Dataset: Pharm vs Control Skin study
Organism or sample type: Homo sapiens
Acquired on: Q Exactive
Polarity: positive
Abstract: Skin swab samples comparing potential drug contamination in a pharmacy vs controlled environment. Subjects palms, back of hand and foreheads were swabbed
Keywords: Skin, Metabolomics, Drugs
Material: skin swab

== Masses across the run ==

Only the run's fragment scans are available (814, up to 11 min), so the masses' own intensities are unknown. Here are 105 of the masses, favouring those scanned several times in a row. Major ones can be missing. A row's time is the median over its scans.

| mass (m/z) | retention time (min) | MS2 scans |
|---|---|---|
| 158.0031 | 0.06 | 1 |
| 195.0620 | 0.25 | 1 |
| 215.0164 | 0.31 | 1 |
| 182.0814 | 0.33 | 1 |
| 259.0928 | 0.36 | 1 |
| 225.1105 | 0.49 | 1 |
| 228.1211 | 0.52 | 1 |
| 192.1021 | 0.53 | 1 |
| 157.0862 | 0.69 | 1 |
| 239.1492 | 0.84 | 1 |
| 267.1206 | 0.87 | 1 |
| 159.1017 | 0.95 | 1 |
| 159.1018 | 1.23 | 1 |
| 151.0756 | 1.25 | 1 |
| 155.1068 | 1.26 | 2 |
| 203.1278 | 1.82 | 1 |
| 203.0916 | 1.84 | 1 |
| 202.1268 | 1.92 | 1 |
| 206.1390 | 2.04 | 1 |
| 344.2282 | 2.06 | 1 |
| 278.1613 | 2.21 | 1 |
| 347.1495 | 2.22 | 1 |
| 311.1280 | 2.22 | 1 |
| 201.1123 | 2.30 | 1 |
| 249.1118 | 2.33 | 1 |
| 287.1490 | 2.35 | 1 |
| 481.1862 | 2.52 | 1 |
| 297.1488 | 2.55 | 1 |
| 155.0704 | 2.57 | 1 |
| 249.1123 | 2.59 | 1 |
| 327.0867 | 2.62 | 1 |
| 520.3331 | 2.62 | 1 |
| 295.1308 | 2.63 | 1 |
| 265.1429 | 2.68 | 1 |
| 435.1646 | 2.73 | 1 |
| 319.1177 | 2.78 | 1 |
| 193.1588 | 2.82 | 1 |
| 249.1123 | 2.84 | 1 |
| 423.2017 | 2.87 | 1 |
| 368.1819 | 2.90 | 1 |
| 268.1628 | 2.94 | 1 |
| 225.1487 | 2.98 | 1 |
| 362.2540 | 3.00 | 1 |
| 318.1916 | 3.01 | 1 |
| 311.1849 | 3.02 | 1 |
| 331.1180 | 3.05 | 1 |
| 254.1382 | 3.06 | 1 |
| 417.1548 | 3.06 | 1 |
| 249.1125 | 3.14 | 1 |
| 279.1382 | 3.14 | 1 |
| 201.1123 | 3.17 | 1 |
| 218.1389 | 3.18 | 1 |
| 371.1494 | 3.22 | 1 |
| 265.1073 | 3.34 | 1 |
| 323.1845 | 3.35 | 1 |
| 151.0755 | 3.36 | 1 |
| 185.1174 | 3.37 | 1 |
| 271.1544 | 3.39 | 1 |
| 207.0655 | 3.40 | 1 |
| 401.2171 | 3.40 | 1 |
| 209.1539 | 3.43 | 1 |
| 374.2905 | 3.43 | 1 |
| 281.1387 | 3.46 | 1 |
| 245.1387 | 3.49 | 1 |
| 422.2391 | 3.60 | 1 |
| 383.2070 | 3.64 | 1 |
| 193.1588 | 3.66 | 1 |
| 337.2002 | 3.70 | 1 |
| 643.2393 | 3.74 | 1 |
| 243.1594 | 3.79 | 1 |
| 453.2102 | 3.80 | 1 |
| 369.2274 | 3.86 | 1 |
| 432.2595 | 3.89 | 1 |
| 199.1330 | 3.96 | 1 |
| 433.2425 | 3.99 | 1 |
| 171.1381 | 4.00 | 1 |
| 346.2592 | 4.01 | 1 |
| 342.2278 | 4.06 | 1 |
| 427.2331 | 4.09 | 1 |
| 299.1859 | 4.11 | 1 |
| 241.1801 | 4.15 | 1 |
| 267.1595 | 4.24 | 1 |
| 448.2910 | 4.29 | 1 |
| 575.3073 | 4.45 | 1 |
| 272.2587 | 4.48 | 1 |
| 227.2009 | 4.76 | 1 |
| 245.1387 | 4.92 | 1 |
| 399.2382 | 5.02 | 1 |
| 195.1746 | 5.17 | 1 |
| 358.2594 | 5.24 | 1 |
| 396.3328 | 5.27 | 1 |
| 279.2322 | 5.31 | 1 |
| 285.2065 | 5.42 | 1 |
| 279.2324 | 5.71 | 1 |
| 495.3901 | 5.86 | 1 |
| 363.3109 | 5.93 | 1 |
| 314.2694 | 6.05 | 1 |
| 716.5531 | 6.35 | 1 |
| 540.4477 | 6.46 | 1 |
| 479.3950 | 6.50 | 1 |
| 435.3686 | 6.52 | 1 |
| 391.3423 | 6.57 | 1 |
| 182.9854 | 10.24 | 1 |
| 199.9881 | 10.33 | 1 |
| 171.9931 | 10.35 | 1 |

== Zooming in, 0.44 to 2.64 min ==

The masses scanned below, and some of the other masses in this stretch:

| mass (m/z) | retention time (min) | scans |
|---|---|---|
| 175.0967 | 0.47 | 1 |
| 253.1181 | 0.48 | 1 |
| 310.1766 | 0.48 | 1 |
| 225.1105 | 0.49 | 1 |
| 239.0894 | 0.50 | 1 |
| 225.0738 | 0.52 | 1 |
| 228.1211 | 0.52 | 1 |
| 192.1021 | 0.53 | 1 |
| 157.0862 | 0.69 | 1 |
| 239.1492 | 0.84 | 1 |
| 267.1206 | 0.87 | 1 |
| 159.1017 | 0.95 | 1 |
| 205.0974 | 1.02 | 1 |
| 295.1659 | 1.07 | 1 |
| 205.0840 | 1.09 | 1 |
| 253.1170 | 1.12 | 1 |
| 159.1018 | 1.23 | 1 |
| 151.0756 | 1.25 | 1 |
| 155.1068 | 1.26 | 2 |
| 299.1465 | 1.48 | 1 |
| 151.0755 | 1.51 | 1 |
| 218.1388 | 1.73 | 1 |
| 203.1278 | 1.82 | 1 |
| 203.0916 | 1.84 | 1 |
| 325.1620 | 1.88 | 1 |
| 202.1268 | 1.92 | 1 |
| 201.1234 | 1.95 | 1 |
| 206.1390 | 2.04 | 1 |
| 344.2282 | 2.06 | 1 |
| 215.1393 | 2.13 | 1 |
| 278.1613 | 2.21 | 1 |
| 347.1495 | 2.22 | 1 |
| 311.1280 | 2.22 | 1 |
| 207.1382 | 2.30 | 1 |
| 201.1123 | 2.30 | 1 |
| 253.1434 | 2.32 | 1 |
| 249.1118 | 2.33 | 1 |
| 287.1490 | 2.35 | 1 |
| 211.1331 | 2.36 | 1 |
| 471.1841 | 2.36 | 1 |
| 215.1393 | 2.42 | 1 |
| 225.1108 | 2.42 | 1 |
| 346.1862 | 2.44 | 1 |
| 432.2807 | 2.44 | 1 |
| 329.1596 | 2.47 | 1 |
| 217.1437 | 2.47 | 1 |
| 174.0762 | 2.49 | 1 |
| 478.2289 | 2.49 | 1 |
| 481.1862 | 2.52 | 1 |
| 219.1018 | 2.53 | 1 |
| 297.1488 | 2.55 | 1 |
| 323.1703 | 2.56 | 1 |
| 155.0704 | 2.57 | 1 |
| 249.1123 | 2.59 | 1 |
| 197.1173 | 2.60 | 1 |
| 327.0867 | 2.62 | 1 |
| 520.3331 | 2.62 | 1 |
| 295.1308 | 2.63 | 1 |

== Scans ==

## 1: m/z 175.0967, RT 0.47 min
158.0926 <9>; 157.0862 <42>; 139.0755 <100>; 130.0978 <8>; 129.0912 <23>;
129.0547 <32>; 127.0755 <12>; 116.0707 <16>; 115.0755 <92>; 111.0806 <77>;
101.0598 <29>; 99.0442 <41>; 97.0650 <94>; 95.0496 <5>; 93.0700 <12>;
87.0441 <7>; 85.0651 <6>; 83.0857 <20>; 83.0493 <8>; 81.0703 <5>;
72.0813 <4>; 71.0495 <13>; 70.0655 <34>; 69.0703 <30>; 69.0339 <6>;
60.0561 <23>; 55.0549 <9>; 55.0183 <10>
Precursor loses H2O to 157.0862, 2 H2O to 139.0755, C2H4O2 to 115.0755, CH2O2 + H2O to 111.0806. By mass alone: 158.0926 C6H12N3O2+, 157.0862 C8H13O3+, 130.0978 C5H12N3O+, 129.0912 C7H13O2+, 129.0547 C6H9O3+, 127.0755 C7H11O2+, 116.0707 C5H10NO2+, 115.0755 C6H11O2+, 111.0806 C7H11O+, 101.0598 C5H9O2+, 99.0442 C5H7O2+, 97.0650 C6H9O+, 87.0441 C4H7O2+, 85.0651 C5H9O+, 83.0857 C6H11+, 83.0493 C5H7O+, 71.0495 C4H7O+, 70.0655 C4H8N+, 69.0703 C5H9+, 69.0339 C4H5O+, 55.0183 C3H3O+. Often a marker: 70.0655 (proline immonium); isomers are possible.

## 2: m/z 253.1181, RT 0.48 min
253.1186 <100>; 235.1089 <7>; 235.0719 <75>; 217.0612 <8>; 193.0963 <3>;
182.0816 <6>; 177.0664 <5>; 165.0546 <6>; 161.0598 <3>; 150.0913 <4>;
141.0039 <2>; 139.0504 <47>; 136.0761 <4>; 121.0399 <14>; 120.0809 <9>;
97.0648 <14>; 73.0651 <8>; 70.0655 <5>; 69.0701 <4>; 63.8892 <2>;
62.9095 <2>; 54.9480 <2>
Likely formula C12H16N2O4 ([M+H]+, ion C12H17N2O4+). Estimated probability 0.93.
Fragment ions: 69.0701 = C5H9+ | 70.0655 = C4H8N+ | 73.0651 = C4H9O+ | 97.0648 = C6H9O+ | 120.0809 = C8H10N+ | 121.0399 = C6H5N2O+ | 136.0761 = C8H10NO+ | 139.0504 = C6H7N2O2+ | 150.0913 = C9H12NO+ | 165.0546 = C9H9O3+ loss of C3H8N2O | 177.0664 = C9H9N2O2+ loss of C3H8O2 | 182.0816 = C9H12NO3+ loss of C3H5NO | 235.1089 = C12H15N2O3+ loss of H2O | 253.1186 = precursor

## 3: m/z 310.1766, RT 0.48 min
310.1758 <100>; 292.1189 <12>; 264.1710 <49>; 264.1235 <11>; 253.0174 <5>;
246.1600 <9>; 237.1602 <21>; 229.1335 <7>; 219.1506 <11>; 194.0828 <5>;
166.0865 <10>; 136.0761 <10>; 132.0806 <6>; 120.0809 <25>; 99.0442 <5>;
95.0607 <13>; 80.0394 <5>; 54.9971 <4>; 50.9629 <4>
Likely formula C15H23N3O4 ([M+H]+, ion C15H24N3O4+). Estimated probability 0.86. Class: Carboxylic acids and derivatives.
Fragment ions: 95.0607 = C5H7N2+ | 99.0442 = C5H7O2+ | 120.0809 = C8H10N+ | 132.0806 = C9H10N+ | 136.0761 = C8H10NO+ | 166.0865 = C9H12NO2+ | 229.1335 = C14H17N2O+ | 237.1602 = C13H21N2O2+ loss of C2H3NO2 | 246.1600 = C14H20N3O+ loss of CH2O2 + H2O | 264.1235 = C14H18NO4+ loss of CH6N2 | 264.1710 = C14H22N3O2+ loss of CH2O2 | 310.1758 = precursor

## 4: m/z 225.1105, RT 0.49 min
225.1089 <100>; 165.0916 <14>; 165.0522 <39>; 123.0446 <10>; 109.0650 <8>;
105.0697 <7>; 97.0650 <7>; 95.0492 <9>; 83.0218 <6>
By mass alone: 109.0650 C7H9O+, 105.0697 C8H9+, 97.0650 C6H9O+, 95.0492 C6H7O+.

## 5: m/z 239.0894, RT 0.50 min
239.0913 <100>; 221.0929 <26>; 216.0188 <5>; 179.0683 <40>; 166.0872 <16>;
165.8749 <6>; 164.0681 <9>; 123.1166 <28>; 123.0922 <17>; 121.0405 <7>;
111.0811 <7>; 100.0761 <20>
Precursor loses C2H4O2 to 179.0683. By mass alone: 123.0922 C7H11N2+, 111.0811 C7H11O+, 100.0761 C5H10NO+.

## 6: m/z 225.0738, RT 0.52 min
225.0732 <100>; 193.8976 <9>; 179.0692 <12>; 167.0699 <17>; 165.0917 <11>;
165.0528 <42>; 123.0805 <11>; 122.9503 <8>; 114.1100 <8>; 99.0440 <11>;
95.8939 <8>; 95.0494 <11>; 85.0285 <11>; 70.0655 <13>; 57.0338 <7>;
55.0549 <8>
Precursor loses CH2O2 to 179.0692, C2H4O2 to 165.0528. By mass alone: 123.0805 C8H11O+, 99.0440 C5H7O2+, 95.0494 C6H7O+, 85.0285 C4H5O2+, 70.0655 C4H8N+, 57.0338 C3H5O+. Often a marker: 70.0655 (proline immonium); isomers are possible.

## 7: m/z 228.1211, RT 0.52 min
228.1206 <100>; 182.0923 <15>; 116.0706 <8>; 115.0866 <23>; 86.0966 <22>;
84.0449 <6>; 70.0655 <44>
[M+Na]+ of C9H19NO4; a weak lead is Dexpanthenol, CC(C)(CO)C(O)C(=O)NCCCO or something close to it. This ion alone may not settle the call. Estimated probability 0.61.
Fragment ions: 70.0655 = C4H8N+ | 84.0449 = C4H6NO+ | 86.0966 = C5H12N+ | 116.0706 = C5H10NO2+ | 228.1206 = precursor

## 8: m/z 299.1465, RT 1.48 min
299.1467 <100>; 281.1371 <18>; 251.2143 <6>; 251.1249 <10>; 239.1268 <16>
Likely formula C13H24O6 ([M+Na]+, ion C13H24NaO6+). Estimated probability 0.91.
Fragment ions: 251.1249 = C12H20NaO4+ loss of CH4O2 | 281.1371 = C13H22NaO5+ loss of H2O | 299.1467 = precursor

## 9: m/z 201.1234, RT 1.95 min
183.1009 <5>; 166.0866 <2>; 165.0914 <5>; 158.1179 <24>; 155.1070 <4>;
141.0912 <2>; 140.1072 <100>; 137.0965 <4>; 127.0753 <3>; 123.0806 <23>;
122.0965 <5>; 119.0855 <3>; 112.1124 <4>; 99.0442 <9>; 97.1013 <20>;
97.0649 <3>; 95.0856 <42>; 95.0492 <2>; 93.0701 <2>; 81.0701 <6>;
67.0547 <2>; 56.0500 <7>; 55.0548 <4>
Composition C9H17N2O3+; not identified further. Estimated probability 1.00.
Fragment ions: 55.0548 = C4H7+ | 56.0500 = C3H6N+ | 81.0701 = C6H9+ | 95.0856 = C7H11+ | 97.1013 = C7H13+ | 99.0442 = C5H7O2+ | 112.1124 = C7H14N+ loss of C2H3NO3 | 122.0965 = C8H12N+ loss of CH5NO3 | 123.0806 = C8H11O+ loss of CH6N2O2 | 140.1072 = C8H14NO+ loss of CH3NO2 | 158.1179 = C8H16NO2+ loss of HNCO

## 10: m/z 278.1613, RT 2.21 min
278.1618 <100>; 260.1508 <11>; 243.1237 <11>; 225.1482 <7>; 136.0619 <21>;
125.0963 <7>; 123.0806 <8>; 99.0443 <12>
Best formula C13H19N5O2 as [M+H]+; not identified further.
Fragment ions: 99.0443 = C5H7O2+ | 123.0806 = C8H11O+ | 125.0963 = C8H13O+ | 136.0619 = C5H6N5+ | 225.1482 = C11H19N3O2+• | 243.1237 = C13H15N4O+ loss of H2O + NH3 | 260.1508 = C13H18N5O+ loss of H2O | 278.1618 = precursor

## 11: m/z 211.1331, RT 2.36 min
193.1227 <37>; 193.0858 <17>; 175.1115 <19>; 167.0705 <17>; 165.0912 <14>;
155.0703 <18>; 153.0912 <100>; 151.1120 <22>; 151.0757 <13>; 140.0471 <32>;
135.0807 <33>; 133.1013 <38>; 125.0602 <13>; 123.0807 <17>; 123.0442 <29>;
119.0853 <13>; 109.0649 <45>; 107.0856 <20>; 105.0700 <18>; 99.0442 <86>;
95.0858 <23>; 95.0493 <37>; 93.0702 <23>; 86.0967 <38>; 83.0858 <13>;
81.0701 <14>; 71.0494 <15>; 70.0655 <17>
Precursor loses H2O to 193.1227, 2 H2O to 175.1115, C4H8 to 155.0703, C2H4O2 to 151.1120. By mass alone: 167.0705 C9H11O3+, 165.0912 C10H13O2+, 155.0703 C8H11O3+, 153.0912 C9H13O2+, 151.1120 C10H15O+, 151.0757 C9H11O2+, 135.0807 C9H11O+, 133.1013 C10H13+, 125.0602 C7H9O2+, 123.0807 C8H11O+, 123.0442 C7H7O2+, 119.0853 C9H11+, 109.0649 C7H9O+, 107.0856 C8H11+, 105.0700 C8H9+, 99.0442 C5H7O2+, 95.0858 C7H11+, 95.0493 C6H7O+, 93.0702 C7H9+, 86.0967 C5H12N+, 83.0858 C6H11+, 81.0701 C6H9+, 71.0494 C4H7O+. Often a marker: 86.0967 (leucine or isoleucine immonium); isomers are possible.

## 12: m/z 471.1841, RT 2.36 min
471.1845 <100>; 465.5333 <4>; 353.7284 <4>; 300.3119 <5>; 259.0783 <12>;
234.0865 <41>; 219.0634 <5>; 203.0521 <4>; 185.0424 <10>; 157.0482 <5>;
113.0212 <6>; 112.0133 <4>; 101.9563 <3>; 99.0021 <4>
Ion formula probably C20H32NaO11+. Estimated probability 0.70.
Fragment ions: 113.0212 = C3H6NaO3+ | 157.0482 = C5H10NaO4+ | 185.0424 = C6H10NaO5+ | 203.0521 = C6H12NaO6+ | 219.0634 = C10H12NaO4+ | 234.0865 = C11H15NaO4+• | 259.0783 = C9H16NaO7+ | 471.1845 = precursor

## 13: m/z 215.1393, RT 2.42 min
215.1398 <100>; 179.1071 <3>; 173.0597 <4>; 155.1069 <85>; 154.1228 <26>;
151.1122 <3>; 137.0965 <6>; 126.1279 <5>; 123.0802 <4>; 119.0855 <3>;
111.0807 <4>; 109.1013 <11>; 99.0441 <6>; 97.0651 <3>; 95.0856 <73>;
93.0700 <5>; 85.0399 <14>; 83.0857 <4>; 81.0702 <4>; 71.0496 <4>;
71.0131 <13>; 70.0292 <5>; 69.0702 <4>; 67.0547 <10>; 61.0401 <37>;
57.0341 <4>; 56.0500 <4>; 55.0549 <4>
[M+H]+ of C10H18N2O3; best candidate, uncertain: Dethiobiotin, CC1NC(=O)NC1CCCCCC(=O)O. Estimated probability 0.59.
Fragment ions: 55.0549 = C4H7+ | 56.0500 = C3H6N+ | 57.0341 = C3H5O+ | 67.0547 = C5H7+ | 69.0702 = C5H9+ | 70.0292 = C3H4NO+ | 71.0131 = C3H3O2+ | 71.0496 = C4H7O+ | 81.0702 = C6H9+ | 83.0857 = C6H11+ | 85.0399 = C3H5N2O+ | 93.0700 = C7H9+ | 95.0856 = C7H11+ | 99.0441 = C5H7O2+ | 109.1013 = C8H13+ | 111.0807 = C7H11O+ | 123.0802 = C8H11O+ loss of C2H8N2O2 | 126.1279 = C8H16N+ loss of C2H3NO3 | 137.0965 = C9H13O+ loss of CH6N2O2 | 154.1228 = C9H16NO+ loss of CH3NO2 | 155.1069 = C9H15O2+ loss of CH4N2O | 215.1398 = precursor
Ranked candidates for C10H18N2O3 [M+H]+: Dethiobiotin, CC1NC(=O)NC1CCCCCC(=O)O, p=59% | not listed, p=41%

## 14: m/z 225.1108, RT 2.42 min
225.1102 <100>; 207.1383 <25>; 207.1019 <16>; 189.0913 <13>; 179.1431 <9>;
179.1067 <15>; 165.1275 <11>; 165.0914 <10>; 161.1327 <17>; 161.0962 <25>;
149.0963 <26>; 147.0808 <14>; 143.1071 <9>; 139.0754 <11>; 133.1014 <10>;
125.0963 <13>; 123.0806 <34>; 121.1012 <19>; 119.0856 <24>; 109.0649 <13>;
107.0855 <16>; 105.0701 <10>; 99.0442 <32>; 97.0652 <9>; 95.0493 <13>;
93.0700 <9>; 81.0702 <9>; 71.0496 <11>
Ion formula probably C10H18NaO4+. The call may need more than this one scan. Estimated probability 0.56.
Fragment ions: 71.0496 = C4H7O+ | 81.0702 = C6H9+ | 93.0700 = C7H9+ | 95.0493 = C6H7O+ | 97.0652 = C6H9O+ | 99.0442 = C5H7O2+ | 105.0701 = C8H9+ | 107.0855 = C8H11+ | 109.0649 = C7H9O+ | 119.0856 = C9H11+ | 121.1012 = C9H13+ | 123.0806 = C8H11O+ | 125.0963 = C8H13O+ | 133.1014 = C10H13+ | 139.0754 = C8H11O2+ | 143.1071 = C8H15O2+ loss of C2H3NaO2 | 147.0808 = C10H11O+ | 149.0963 = C10H13O+ | 165.0914 = C10H13O2+ | 225.1102 = precursor

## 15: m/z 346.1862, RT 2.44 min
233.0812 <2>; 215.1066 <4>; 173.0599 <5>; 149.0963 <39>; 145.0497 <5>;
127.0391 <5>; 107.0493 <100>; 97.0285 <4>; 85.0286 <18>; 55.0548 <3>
Likely Rhododendrin, CC(CCc1ccc(O)cc1)OC1OC(CO)C(O)C(O)C1O or a close isomer (C16H24O7, [M+NH4]+). Estimated probability 0.70. Class: Fatty Acyls.
Fragment ions: 85.0286 = C4H5O2+ | 107.0493 = C7H7O+ | 127.0391 = C6H7O3+ | 145.0497 = C6H9O4+ | 149.0963 = C10H13O+ | 173.0599 = C11H9O2+

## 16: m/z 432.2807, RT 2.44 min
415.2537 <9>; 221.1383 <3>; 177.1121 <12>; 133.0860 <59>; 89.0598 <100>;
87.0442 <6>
[M+NH4]+ of C18H38O10, probably Nonaethylene glycol, OCCOCCOCCOCCOCCOCCOCCOCCOCCO. Estimated probability 0.88. Class: Organooxygen compounds.
Fragment ions: 87.0442 = C4H7O2+ | 89.0598 = C4H9O2+ | 133.0860 = C6H13O3+ | 177.1121 = C8H17O4+ | 415.2537 = C18H39O10+ loss of NH3
Ranked candidates for C18H38O10 [M+NH4]+: Nonaethylene glycol, OCCOCCOCCOCCOCCOCCOCCOCCOCCO, p=88% | not listed, p=12%

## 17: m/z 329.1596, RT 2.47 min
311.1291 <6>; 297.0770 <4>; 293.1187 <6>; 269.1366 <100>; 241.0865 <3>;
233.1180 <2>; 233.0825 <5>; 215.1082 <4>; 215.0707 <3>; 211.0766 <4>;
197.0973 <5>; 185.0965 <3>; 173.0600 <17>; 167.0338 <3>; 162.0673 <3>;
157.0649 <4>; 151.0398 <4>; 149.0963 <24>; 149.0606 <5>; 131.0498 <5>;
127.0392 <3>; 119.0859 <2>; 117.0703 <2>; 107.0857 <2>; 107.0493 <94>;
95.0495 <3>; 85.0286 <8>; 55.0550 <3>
Comes out with scan 15, and the two masses fit one molecule, C16H24O7, as [M+NH4]+ there and [M+H]+ here. That would make the ion C16H25O7+.
Fragment ions: 85.0286 = C4H5O2+ | 107.0493 = C7H7O+ | 131.0498 = C9H7O+ | 149.0606 = C9H9O2+ | 149.0963 = C10H13O+ | 151.0398 = C8H7O3+ | 173.0600 = C11H9O2+ | 197.0973 = C14H13O+ | 211.0766 = C14H11O2+

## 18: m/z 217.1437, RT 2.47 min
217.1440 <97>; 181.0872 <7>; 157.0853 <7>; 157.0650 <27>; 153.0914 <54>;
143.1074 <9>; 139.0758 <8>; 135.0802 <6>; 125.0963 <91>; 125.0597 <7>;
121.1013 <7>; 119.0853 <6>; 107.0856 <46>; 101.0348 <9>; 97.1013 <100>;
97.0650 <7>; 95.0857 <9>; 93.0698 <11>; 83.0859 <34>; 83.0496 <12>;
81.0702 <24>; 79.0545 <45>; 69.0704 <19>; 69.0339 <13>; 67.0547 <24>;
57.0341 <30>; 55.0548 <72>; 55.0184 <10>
Tentatively the lipid MG 8:1 (C11H20O4, [M+H]+). Estimated probability 0.56.
Fragment ions: 55.0184 = C3H3O+ | 55.0548 = C4H7+ | 57.0341 = C3H5O+ | 67.0547 = C5H7+ | 69.0339 = C4H5O+ | 69.0704 = C5H9+ | 79.0545 = C6H7+ | 81.0702 = C6H9+ | 83.0496 = C5H7O+ | 83.0859 = C6H11+ | 93.0698 = C7H9+ | 95.0857 = C7H11+ | 97.0650 = C6H9O+ | 97.1013 = C7H13+ | 107.0856 = C8H11+ | 119.0853 = C9H11+ | 121.1013 = C9H13+ | 125.0963 = C8H13O+ loss of C3H8O3 | 135.0802 = C9H11O+ | 139.0758 = C8H11O2+ | 143.1074 = C8H15O2+ loss of C3H6O2 | 153.0914 = C9H13O2+ | 157.0853 = C8H13O3+ loss of C3H8O | 217.1440 = precursor

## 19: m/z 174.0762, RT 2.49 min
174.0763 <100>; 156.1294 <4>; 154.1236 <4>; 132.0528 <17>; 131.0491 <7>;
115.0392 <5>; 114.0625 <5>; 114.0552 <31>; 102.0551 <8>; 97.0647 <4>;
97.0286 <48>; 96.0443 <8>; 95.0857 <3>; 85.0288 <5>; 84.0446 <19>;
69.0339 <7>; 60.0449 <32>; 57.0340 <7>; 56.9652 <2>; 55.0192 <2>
Composition C7H12NO4+; not identified further. Estimated probability 1.00. Class: Organooxygen compounds.
Fragment ions: 57.0340 = C3H5O+ | 60.0449 = C2H6NO+ | 69.0339 = C4H5O+ | 84.0446 = C4H6NO+ loss of C3H6O3 | 85.0288 = C4H5O2+ loss of C3H7NO2 | 96.0443 = C5H6NO+ loss of C2H6O3 | 97.0286 = C5H5O2+ loss of C2H7NO2 | 97.0647 = C6H9O+ loss of CH3NO3 | 102.0551 = C4H8NO2+ loss of C3H4O2 | 114.0552 = C5H8NO2+ loss of C2H4O2 | 115.0392 = C5H7O3+ loss of C2H5NO | 174.0763 = precursor

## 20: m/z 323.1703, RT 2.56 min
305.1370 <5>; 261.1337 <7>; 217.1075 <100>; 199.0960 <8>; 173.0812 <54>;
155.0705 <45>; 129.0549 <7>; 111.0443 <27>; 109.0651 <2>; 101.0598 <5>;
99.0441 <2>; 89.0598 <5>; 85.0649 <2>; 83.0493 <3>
Composition C14H27O8+; not identified further. Estimated probability 0.98. Class: Fatty Acyls.
Fragment ions: 89.0598 = C4H9O2+ | 101.0598 = C5H9O2+ | 111.0443 = C6H7O2+ | 129.0549 = C6H9O3+ | 155.0705 = C8H11O3+ | 173.0812 = C8H13O4+ | 217.1075 = C10H17O5+ | 261.1337 = C12H21O6+ loss of C2H6O2

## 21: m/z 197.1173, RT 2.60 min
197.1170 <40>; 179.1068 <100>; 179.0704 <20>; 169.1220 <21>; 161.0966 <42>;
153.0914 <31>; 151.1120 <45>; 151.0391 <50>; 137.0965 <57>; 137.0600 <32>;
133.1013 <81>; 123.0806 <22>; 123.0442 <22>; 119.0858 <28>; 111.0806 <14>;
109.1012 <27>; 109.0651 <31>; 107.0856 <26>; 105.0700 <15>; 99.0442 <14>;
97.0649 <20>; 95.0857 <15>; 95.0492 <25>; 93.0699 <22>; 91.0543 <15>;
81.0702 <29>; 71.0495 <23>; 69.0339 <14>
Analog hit: 5-(6-Methyl-6-hydroxyheptyl)furan-2(5H)-one | CC(C)(O)CCCCCC1C=CC(=O)O1 | [M+H-H2O]+ | delta +1.9793 | +O -CH2. Ion formula C11H17O3+. The formula is firmer than the structure.
Fragment ions: 69.0339 = C4H5O+ | 71.0495 = C4H7O+ | 81.0702 = C6H9+ | 93.0699 = C7H9+ | 95.0492 = C6H7O+ | 95.0857 = C7H11+ | 97.0649 = C6H9O+ | 99.0442 = C5H7O2+ loss of C6H10O | 105.0700 = C8H9+ loss of C3H8O3 | 107.0856 = C8H11+ loss of C3H6O3 | 109.0651 = C7H9O+ loss of C4H8O2 | 109.1012 = C8H13+ loss of C3H4O3 | 111.0806 = C7H11O+ loss of C4H6O2 | 119.0858 = C9H11+ loss of C2H6O3 | 123.0442 = C7H7O2+ loss of C4H10O | 123.0806 = C8H11O+ loss of C3H6O2 | 133.1013 = C10H13+ loss of CH2O2 + H2O | 137.0600 = C8H9O2+ loss of C3H8O | 137.0965 = C9H13O+ loss of C2H4O2 | 151.1120 = C10H15O+ loss of CH2O2 | 153.0914 = C9H13O2+ loss of C2H4O | 161.0966 = C11H13O+ loss of 2 H2O | 179.1068 = C11H15O2+ loss of H2O | 197.1170 = precursor

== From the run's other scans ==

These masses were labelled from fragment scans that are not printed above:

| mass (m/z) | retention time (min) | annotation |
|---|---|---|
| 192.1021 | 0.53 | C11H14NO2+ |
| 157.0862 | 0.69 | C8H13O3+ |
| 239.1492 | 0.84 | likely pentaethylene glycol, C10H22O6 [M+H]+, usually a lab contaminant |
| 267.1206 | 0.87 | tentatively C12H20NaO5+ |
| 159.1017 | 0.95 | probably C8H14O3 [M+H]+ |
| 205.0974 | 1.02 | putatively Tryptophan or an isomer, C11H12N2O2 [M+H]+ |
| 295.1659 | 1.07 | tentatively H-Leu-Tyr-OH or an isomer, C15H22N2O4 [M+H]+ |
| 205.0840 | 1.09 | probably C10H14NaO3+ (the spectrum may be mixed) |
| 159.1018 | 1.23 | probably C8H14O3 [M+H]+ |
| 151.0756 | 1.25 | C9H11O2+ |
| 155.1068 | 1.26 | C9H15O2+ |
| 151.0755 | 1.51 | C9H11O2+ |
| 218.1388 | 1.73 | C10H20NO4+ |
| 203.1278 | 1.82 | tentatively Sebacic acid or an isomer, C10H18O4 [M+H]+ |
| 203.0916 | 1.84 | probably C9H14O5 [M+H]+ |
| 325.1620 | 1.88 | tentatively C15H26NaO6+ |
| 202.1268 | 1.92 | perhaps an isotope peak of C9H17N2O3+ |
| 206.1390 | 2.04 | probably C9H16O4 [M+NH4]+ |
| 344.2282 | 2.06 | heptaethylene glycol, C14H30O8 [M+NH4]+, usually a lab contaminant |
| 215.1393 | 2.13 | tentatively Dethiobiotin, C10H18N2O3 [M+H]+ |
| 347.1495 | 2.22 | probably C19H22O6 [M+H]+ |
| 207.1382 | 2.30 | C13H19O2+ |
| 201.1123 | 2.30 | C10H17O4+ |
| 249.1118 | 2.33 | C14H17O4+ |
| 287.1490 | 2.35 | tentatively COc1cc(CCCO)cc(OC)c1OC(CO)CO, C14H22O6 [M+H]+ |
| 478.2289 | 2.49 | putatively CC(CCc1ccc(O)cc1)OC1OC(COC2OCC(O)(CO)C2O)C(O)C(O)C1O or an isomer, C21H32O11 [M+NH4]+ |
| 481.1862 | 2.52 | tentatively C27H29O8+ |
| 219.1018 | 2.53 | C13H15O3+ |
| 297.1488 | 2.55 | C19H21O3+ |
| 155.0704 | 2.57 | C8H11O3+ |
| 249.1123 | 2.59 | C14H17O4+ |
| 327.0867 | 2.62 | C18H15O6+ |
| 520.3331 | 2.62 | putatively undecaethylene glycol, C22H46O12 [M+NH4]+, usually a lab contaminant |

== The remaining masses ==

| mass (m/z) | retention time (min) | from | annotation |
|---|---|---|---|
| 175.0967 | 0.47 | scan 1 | unassigned |
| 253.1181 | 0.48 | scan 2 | probably C12H16N2O4 [M+H]+ |
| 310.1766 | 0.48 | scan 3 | probably C15H23N3O4 [M+H]+ |
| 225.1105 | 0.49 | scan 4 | unassigned |
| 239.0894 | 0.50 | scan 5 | unassigned |
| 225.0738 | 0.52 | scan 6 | unassigned |
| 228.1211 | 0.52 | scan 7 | tentatively Dexpanthenol or an isomer, C9H19NO4 [M+Na]+ |
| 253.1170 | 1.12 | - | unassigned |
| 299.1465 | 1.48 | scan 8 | probably C13H24O6 [M+Na]+ |
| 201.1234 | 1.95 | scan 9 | C9H17N2O3+ |
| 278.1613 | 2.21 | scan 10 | probably C13H19N5O2 [M+H]+ |
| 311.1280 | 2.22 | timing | probably [M+H-2H2O]+ of the molecule that gives 347.1495 (C19H22O6) |
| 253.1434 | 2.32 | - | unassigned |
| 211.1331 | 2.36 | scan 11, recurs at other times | unassigned (perhaps background, or a peak's tail) |
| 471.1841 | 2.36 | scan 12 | tentatively C20H32NaO11+ |
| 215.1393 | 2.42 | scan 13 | tentatively Dethiobiotin, C10H18N2O3 [M+H]+ |
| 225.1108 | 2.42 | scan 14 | tentatively C10H18NaO4+ |
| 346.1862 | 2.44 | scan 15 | likely Rhododendrin or an isomer, C16H24O7 [M+NH4]+ |
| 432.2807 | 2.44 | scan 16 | likely Nonaethylene glycol, C18H38O10 [M+NH4]+, usually a lab contaminant |
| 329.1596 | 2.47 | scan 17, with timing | probably [M+H]+ of the molecule that gives 346.1862 (likely Rhododendrin or an isomer) |
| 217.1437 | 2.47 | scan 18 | tentatively MG 8:1, C11H20O4 [M+H]+ |
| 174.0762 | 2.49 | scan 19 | C7H12NO4+ |
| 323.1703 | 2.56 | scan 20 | C14H27O8+ |
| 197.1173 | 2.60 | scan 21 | C11H17O3+ |
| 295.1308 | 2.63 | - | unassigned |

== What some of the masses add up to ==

- At 2.22 min, 2 masses probably come from one molecule, C19H22O6: 347.1495 [M+H]+ and 311.1280 [M+H-2H2O]+.
- At 2.44 min, 2 masses probably come from one molecule, likely Rhododendrin or an isomer (C16H24O7): 346.1862 [M+NH4]+ and 329.1596 [M+H]+.